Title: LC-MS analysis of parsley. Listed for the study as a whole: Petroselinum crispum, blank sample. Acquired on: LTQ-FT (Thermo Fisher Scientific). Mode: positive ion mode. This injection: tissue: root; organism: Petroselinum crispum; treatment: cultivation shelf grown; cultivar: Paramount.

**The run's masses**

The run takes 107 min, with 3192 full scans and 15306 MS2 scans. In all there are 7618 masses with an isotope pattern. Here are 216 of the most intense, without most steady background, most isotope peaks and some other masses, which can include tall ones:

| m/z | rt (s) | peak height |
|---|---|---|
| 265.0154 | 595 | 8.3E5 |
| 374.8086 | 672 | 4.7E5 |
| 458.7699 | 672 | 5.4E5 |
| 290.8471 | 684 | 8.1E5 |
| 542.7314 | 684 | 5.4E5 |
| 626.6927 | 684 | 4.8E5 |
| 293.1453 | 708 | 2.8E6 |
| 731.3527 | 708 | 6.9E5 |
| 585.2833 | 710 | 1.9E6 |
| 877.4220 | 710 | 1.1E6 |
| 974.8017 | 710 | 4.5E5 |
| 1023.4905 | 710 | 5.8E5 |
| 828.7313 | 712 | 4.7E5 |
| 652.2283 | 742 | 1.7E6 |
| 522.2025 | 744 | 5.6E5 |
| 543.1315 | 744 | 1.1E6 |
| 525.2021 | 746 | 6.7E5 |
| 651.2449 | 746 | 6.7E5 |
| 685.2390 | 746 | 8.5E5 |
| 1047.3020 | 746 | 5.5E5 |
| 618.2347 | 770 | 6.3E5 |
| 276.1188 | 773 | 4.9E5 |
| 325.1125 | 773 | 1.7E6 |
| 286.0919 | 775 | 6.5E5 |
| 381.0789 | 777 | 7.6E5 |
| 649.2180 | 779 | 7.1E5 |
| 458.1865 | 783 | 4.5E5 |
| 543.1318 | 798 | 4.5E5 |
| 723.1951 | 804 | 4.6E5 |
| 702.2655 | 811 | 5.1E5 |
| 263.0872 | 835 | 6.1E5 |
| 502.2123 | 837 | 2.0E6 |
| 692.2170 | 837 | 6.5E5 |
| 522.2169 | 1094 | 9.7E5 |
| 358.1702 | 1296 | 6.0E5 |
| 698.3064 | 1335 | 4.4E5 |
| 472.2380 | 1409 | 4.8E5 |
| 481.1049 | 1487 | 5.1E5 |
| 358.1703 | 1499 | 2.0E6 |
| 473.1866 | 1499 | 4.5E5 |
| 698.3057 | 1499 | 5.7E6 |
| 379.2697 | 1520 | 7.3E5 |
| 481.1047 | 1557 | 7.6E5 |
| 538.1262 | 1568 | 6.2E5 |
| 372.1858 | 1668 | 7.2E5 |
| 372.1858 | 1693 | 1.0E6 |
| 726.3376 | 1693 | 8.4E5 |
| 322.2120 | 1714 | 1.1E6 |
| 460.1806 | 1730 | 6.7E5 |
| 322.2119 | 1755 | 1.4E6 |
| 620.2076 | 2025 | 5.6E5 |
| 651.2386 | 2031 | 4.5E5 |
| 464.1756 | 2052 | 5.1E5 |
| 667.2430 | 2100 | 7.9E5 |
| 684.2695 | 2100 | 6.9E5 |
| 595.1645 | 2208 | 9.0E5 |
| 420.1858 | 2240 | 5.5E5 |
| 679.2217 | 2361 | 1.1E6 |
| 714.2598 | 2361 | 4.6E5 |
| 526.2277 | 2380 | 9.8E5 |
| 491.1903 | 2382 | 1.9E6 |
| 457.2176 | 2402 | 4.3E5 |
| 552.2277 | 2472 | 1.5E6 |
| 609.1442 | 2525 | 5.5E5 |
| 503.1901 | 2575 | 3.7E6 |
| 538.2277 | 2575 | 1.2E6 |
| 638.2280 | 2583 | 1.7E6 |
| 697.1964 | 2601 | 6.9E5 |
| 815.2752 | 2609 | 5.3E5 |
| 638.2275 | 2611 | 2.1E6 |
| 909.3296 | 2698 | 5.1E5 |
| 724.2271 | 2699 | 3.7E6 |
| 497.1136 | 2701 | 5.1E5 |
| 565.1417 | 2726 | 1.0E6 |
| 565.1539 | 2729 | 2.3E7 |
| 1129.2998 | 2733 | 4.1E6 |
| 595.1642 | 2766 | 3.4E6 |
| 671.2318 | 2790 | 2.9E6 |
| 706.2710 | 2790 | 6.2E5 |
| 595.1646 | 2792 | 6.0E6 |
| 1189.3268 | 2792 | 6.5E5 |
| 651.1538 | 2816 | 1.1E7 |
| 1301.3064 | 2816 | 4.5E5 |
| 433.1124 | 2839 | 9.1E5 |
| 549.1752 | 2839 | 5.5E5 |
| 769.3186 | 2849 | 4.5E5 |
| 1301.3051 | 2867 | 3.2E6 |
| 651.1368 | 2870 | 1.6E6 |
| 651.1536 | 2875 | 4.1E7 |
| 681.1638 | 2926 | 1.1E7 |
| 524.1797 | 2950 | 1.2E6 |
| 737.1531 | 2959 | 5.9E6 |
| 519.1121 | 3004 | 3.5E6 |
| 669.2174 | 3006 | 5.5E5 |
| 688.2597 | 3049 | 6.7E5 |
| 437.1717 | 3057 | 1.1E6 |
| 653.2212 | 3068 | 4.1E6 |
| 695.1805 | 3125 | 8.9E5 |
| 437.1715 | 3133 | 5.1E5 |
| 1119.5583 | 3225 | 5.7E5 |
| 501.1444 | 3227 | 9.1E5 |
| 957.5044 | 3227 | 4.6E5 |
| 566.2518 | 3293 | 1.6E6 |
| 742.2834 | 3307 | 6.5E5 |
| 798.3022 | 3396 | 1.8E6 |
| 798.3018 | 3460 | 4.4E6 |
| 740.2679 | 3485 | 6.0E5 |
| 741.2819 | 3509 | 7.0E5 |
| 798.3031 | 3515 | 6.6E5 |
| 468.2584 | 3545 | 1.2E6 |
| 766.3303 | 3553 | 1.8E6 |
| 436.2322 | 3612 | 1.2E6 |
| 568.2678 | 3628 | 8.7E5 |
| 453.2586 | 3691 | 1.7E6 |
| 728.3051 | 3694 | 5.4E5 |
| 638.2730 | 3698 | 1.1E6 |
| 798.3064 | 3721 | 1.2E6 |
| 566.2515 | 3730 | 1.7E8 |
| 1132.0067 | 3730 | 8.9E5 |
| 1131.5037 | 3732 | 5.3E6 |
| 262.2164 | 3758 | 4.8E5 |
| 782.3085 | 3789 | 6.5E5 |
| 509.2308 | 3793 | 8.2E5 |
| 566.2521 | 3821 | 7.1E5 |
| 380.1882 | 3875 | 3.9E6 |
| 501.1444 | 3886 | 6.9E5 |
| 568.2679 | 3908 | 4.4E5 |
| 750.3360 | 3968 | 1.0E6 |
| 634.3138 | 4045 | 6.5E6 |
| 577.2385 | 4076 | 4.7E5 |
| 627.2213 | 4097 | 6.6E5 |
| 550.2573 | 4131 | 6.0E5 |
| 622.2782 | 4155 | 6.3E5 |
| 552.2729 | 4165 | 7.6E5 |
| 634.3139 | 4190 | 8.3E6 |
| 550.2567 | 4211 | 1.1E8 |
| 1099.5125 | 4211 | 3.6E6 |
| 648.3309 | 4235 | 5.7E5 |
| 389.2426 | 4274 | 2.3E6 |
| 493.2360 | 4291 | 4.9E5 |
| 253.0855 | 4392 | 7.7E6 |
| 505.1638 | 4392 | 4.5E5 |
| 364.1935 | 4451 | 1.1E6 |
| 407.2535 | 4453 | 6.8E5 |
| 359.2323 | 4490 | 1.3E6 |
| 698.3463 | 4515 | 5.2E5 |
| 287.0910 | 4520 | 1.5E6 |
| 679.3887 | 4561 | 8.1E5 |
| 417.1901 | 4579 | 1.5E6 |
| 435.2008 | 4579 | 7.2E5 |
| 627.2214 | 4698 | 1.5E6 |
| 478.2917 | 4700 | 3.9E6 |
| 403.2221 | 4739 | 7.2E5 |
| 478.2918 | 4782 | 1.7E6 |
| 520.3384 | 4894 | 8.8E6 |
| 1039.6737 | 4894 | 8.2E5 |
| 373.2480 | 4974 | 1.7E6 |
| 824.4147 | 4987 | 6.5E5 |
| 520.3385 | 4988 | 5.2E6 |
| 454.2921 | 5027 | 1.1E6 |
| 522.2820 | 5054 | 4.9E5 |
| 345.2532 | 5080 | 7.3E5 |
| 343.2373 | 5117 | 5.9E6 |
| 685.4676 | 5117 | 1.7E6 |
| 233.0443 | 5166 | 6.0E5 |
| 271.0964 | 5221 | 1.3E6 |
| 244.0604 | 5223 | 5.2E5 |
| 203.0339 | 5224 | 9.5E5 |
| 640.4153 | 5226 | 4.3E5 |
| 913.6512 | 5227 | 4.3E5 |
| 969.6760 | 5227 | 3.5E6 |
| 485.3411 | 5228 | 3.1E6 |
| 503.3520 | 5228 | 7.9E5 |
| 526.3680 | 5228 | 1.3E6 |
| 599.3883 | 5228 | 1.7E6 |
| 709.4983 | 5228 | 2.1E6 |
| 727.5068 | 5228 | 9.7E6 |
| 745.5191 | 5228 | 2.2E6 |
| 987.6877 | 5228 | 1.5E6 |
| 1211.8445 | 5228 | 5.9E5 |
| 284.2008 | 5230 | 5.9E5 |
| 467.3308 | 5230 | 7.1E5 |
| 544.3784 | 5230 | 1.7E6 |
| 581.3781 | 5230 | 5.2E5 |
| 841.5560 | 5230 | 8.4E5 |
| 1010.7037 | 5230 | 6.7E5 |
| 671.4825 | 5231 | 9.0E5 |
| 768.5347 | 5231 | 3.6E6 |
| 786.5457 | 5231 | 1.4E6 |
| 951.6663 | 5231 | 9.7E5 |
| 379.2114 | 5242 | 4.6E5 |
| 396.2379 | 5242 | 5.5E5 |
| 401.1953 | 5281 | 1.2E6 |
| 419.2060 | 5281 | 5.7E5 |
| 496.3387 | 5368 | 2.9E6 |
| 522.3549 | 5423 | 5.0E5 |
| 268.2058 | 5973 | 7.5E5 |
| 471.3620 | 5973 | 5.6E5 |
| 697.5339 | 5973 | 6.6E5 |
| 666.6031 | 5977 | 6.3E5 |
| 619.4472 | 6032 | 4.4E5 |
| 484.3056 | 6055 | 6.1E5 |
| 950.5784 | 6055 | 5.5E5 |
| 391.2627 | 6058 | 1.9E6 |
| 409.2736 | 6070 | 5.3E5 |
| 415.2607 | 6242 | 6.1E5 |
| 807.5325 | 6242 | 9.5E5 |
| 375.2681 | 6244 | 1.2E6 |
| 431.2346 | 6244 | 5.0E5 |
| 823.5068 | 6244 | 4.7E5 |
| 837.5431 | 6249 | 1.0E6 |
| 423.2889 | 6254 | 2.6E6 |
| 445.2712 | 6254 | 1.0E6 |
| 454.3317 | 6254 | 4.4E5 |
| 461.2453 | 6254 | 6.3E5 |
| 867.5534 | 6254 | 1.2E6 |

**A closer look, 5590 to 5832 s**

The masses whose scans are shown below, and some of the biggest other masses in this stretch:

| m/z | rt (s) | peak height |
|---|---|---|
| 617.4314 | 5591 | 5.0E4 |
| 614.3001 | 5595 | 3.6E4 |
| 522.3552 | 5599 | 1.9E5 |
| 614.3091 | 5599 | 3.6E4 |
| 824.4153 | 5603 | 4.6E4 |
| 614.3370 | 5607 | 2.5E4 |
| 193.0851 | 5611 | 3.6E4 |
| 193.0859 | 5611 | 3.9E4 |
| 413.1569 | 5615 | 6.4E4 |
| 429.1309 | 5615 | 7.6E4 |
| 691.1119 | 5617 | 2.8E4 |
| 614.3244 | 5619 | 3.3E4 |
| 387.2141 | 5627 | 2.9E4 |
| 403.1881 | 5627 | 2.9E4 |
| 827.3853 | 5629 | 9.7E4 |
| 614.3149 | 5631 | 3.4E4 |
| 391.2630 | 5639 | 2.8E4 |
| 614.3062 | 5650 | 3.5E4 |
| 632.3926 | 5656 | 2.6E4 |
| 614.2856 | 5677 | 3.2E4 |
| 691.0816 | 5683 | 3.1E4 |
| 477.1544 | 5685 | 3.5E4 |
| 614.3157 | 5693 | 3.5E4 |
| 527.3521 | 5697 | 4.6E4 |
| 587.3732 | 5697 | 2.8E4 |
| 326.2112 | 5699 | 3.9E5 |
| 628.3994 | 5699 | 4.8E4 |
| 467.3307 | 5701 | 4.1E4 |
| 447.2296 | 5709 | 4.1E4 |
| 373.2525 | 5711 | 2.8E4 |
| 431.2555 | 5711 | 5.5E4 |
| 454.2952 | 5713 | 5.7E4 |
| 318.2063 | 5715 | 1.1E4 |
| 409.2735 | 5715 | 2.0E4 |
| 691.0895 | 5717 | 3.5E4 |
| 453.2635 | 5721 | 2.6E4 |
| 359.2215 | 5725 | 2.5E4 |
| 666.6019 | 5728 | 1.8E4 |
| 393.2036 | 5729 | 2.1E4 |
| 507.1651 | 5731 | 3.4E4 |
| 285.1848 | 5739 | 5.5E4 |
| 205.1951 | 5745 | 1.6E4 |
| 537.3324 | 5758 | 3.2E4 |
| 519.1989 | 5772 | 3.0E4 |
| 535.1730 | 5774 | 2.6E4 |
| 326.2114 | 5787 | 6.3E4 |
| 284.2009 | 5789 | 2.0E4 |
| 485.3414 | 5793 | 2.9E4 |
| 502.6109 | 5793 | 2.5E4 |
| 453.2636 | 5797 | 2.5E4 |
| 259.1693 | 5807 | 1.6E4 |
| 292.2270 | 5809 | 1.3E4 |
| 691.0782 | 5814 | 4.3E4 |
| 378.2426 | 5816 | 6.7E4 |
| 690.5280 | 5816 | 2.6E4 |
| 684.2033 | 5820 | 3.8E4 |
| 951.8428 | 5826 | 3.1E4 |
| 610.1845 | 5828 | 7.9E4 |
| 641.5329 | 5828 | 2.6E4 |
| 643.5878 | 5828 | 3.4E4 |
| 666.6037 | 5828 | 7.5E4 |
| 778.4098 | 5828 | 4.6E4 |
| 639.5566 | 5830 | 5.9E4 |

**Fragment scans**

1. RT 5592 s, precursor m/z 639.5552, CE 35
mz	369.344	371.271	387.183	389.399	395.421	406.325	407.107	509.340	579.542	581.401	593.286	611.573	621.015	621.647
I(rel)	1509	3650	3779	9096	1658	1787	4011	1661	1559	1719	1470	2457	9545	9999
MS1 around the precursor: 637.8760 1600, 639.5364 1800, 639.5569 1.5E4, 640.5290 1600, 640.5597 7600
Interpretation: Best ion formula, uncertain: C39H75O6+. This scan alone may not settle the call. Some main peaks are unassigned, so the spectrum may be mixed.

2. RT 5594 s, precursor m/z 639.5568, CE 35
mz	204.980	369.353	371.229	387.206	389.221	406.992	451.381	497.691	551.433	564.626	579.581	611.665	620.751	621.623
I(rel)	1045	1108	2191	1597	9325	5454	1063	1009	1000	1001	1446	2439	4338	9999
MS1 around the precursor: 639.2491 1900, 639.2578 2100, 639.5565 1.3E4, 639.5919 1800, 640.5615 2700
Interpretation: Best ion formula, uncertain: C39H75O6+. This scan alone may not settle the call. Some main peaks are unassigned, so the spectrum may be mixed.

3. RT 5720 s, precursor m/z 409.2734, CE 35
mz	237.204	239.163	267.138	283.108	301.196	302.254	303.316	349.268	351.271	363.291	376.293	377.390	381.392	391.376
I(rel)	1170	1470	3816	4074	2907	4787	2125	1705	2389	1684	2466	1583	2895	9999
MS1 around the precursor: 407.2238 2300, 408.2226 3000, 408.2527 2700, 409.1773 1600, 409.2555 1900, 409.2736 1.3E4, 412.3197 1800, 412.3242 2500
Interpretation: Best ion formula, uncertain: C27H37O3+. Some main peaks are unassigned, so the spectrum may be mixed.

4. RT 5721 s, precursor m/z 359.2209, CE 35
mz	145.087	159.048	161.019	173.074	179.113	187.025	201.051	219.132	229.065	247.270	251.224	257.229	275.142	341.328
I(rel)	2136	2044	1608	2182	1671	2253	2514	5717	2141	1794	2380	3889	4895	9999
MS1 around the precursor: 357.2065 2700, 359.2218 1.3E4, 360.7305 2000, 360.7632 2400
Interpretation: Best ion formula, uncertain: C22H31O4+. Some main peaks are unassigned, so the spectrum may be mixed.

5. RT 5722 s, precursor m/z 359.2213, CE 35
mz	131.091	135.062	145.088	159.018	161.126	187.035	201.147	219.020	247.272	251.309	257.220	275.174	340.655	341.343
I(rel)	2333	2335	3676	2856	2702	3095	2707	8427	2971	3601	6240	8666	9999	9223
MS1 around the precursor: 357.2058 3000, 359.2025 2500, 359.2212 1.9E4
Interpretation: Best ion formula, uncertain: C22H31O4+. Some main peaks are unassigned, so the spectrum may be mixed.

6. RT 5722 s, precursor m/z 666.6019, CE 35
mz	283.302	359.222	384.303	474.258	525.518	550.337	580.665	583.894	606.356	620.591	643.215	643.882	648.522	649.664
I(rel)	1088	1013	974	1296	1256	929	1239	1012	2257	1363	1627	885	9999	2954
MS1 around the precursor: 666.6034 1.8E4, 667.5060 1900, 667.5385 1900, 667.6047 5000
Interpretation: Best ion formula, uncertain: C41H80NO5+. This scan alone may not settle the call. Some main peaks are unassigned, so the spectrum may be mixed.

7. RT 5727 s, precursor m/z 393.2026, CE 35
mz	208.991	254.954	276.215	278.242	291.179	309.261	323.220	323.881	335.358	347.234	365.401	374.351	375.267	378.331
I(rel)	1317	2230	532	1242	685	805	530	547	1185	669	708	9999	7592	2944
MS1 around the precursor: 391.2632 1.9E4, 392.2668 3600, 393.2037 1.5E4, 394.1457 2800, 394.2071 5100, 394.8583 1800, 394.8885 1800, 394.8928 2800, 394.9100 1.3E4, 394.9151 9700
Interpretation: Best ion formula, uncertain: C23H30NaO4+. This ion alone may not settle the call. Some main peaks are unassigned, so the spectrum may be mixed.

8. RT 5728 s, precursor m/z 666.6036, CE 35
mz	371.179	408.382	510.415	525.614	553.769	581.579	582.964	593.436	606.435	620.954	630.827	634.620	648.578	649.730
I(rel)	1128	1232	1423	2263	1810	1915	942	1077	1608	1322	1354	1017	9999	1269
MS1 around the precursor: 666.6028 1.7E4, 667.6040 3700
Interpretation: Best ion formula, uncertain: C41H80NO5+. This scan alone may not settle the call. Some main peaks are unassigned, so the spectrum may be mixed.

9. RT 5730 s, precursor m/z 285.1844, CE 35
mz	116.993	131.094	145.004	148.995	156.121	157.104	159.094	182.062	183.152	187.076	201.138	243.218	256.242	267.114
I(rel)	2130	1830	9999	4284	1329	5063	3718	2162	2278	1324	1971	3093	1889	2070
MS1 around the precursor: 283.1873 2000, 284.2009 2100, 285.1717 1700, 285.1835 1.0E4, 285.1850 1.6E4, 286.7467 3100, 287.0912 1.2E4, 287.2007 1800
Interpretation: Best ion formula, uncertain: C19H25O2+. This scan alone may not settle the call. Some main peaks are unassigned, so the spectrum may be mixed.

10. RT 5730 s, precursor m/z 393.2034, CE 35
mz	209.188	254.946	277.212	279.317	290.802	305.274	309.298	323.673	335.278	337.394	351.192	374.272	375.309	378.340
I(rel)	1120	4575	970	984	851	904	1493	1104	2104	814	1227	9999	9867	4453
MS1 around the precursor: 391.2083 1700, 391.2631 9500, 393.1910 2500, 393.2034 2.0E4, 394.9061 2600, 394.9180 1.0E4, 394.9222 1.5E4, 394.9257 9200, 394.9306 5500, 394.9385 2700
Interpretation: Best ion formula, uncertain: C23H30NaO4+. This ion alone may not settle the call. Some main peaks are unassigned, so the spectrum may be mixed.

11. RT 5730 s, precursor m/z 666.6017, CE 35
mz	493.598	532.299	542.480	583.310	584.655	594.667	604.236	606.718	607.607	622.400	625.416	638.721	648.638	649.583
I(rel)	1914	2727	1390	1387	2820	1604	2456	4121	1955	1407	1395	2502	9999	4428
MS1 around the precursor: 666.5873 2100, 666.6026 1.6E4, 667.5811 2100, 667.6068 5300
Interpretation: Best ion formula, uncertain: C41H80NO5+. This scan alone may not settle the call. Some main peaks are unassigned, so the spectrum may be mixed.

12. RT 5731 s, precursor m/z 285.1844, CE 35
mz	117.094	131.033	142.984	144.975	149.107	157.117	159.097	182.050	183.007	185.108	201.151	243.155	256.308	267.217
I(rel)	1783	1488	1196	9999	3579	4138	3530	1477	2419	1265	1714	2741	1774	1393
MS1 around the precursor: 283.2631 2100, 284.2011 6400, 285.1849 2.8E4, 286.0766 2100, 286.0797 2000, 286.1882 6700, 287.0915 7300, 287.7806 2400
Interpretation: Best ion formula, uncertain: C19H25O2+. This scan alone may not settle the call. Some main peaks are unassigned, so the spectrum may be mixed.

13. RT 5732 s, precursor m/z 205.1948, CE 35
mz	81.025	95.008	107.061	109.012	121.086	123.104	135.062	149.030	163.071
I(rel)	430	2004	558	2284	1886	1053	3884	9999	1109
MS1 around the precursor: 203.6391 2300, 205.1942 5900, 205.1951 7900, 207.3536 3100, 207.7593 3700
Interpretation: No annotation.

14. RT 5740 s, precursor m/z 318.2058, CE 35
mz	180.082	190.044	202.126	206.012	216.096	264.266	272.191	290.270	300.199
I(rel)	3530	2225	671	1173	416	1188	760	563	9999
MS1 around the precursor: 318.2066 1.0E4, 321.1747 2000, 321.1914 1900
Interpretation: Best ion formula, uncertain: C19H28NO3+.

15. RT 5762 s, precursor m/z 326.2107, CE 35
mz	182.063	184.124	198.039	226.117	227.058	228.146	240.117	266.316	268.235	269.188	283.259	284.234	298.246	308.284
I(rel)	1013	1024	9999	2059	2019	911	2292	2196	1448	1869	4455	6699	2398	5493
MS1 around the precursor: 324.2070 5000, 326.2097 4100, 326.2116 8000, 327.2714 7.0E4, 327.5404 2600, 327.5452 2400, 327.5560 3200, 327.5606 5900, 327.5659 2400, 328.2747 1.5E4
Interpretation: Best ion formula, uncertain: C21H28NO2+. This scan alone may not settle the call. Some main peaks are unassigned, so the spectrum may be mixed.

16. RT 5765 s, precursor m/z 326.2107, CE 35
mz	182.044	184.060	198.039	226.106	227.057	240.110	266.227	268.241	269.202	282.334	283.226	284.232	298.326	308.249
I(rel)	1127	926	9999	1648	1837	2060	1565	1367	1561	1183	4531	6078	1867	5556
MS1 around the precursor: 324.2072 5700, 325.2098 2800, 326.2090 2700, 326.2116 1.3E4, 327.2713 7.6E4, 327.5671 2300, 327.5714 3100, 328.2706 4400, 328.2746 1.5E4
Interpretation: Best ion formula, uncertain: C21H28NO2+. This scan alone may not settle the call. Some main peaks are unassigned, so the spectrum may be mixed.

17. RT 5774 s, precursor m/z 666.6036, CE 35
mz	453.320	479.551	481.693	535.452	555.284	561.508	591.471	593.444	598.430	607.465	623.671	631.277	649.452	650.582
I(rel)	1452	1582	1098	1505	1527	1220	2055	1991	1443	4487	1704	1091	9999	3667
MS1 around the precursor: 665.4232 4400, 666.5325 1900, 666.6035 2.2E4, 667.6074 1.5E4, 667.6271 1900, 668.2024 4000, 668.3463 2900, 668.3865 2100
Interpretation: Best ion formula, uncertain: C41H80NO5+. This scan alone may not settle the call. Some main peaks are unassigned, so the spectrum may be mixed.

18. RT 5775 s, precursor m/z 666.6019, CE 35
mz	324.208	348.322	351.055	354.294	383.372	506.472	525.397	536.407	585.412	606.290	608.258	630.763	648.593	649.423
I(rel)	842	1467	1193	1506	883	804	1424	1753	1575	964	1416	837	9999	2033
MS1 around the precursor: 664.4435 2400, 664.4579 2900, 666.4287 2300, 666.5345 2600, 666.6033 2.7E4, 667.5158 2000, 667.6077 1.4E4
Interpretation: Tentatively the lipid Cer 41:2;O4 (C41H79NO5, [M+H]+).

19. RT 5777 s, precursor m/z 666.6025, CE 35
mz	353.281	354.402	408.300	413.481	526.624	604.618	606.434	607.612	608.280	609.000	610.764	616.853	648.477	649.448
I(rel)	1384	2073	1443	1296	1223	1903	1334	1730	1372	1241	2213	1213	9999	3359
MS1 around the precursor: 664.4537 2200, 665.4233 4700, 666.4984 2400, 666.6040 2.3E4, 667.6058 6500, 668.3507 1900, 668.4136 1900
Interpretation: Best ion formula, uncertain: C41H80NO5+. This scan alone may not settle the call. Some main peaks are unassigned, so the spectrum may be mixed.

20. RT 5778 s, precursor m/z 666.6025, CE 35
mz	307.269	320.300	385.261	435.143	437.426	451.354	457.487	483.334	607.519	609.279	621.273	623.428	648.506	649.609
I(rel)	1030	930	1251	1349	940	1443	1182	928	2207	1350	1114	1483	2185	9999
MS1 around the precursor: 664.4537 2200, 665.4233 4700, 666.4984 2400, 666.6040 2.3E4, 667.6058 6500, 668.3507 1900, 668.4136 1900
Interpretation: Best ion formula, uncertain: C41H80NO5+. This scan alone may not settle the call. Some main peaks are unassigned, so the spectrum may be mixed.

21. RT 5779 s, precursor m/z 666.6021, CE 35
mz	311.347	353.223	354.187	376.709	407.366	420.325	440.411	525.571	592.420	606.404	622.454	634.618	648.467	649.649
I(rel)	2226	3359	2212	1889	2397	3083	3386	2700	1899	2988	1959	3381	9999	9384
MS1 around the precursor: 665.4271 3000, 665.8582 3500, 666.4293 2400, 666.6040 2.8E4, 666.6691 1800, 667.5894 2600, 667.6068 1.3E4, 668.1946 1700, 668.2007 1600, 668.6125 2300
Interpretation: Best ion formula, uncertain: C41H80NO5+. This scan alone may not settle the call. Some main peaks are unassigned, so the spectrum may be mixed.

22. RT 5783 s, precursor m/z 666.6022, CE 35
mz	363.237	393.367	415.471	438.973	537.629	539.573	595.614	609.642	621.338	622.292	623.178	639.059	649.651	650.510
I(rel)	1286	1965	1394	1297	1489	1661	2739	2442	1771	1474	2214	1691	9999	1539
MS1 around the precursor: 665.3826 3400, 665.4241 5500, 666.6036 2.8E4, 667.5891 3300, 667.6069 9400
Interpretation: Best ion formula, uncertain: C41H80NO5+. This scan alone may not settle the call. Some main peaks are unassigned, so the spectrum may be mixed.

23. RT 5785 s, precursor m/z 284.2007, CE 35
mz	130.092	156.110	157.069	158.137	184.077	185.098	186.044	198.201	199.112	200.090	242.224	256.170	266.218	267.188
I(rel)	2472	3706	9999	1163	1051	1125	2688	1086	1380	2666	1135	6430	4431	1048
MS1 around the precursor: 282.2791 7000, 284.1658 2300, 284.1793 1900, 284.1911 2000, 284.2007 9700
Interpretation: Best ion formula, uncertain: C19H26NO+. Some main peaks are unassigned, so the spectrum may be mixed.

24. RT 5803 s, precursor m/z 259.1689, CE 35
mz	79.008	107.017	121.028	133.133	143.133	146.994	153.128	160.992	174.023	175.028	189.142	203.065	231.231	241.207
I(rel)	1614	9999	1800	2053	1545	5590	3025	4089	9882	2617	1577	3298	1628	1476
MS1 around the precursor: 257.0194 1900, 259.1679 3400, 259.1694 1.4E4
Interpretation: Fragments with one fitting formula: 153.128 C10H17O+.

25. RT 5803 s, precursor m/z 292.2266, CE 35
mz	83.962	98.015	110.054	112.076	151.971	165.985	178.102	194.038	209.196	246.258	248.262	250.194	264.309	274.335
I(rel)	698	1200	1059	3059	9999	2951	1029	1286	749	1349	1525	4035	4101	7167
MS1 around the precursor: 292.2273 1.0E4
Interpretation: Best ion formula, uncertain: C18H30NO2+. Some main peaks are unassigned, so the spectrum may be mixed.

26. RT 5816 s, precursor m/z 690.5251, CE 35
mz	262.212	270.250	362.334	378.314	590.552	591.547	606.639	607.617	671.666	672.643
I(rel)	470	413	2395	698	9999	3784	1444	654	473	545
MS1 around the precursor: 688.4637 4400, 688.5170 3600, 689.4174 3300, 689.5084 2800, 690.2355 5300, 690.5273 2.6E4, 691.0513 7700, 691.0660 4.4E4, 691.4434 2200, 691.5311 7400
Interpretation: Likely inorganic or metal-containing ion. Confidence 0.65. The spectrum may be mixed.

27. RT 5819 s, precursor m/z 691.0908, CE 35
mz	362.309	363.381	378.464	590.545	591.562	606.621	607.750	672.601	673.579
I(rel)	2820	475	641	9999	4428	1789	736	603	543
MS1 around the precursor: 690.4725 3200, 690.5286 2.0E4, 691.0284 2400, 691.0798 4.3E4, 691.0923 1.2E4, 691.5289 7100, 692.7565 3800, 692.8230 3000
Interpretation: Likely inorganic or metal-containing ion. Confidence 0.65. The spectrum may be mixed.

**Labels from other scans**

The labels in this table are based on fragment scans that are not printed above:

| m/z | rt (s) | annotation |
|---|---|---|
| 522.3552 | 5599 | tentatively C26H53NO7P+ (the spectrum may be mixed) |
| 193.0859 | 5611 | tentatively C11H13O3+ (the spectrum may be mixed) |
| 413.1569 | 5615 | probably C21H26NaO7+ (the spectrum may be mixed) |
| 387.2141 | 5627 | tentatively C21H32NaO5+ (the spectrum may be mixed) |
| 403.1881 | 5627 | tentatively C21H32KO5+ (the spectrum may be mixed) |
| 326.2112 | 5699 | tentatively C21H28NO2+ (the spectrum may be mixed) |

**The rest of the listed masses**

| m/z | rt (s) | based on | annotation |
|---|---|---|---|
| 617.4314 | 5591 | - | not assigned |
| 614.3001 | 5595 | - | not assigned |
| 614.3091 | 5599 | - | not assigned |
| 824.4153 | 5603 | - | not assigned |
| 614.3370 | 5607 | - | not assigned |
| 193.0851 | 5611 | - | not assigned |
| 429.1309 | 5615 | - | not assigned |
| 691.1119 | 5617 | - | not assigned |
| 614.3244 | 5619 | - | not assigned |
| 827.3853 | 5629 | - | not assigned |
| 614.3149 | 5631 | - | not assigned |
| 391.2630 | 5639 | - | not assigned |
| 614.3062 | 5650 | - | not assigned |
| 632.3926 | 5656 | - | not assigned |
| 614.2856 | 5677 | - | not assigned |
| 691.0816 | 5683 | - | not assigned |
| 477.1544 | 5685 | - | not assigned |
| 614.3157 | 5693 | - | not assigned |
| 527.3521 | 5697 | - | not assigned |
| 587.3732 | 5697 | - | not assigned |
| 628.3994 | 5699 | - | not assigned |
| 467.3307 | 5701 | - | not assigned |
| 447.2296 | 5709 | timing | probably [M+K]+ of the molecule that gives 409.2735 (tentatively C27H36O3) |
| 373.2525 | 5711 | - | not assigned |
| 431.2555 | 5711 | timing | probably [M+Na]+ of the molecule that gives 409.2735 (tentatively C27H36O3) |
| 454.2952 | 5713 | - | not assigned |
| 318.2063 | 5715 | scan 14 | tentatively C19H28NO3+ |
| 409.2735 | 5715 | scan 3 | tentatively C27H37O3+ (the spectrum may be mixed), which with 431.2555 and 447.2296 fits [M+H]+ of C27H36O3 |
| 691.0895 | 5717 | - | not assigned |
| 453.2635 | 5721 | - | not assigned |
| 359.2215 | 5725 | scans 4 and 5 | tentatively C22H31O4+ (the spectrum may be mixed) |
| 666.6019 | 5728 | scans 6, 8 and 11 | tentatively C41H80NO5+ (the spectrum may be mixed) |
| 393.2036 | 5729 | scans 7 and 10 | tentatively C23H30NaO4+ (the spectrum may be mixed) |
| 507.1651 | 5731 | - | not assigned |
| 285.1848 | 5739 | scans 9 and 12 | tentatively C19H25O2+ (the spectrum may be mixed) |
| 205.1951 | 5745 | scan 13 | not assigned |
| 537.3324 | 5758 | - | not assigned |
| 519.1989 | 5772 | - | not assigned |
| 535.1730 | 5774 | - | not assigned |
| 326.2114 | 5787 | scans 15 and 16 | tentatively C21H28NO2+ (the spectrum may be mixed) |
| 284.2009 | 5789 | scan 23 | tentatively C19H26NO+ (the spectrum may be mixed) |
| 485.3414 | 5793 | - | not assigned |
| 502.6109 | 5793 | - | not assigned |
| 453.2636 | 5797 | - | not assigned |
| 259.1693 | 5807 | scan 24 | not assigned |
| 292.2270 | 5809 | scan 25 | tentatively C18H30NO2+ (the spectrum may be mixed) |
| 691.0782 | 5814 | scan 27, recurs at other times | probably an inorganic or metal-containing ion (perhaps background, or a peak's tail) |
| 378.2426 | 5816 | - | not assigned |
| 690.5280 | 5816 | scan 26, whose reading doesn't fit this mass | not assigned |
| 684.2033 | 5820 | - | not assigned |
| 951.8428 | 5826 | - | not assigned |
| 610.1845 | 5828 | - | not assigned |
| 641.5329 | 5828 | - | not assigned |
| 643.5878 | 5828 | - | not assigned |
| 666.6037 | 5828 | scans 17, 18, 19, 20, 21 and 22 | tentatively Cer 41:2;O4, C41H79NO5 [M+H]+ |
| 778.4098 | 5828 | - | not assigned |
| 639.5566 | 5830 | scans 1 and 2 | tentatively C39H75O6+ (the spectrum may be mixed) |

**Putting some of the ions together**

- At 5715 s, 3 masses probably come from one molecule, C27H36O3: 409.2735 [M+H]+, 431.2555 [M+Na]+ and 447.2296 [M+K]+.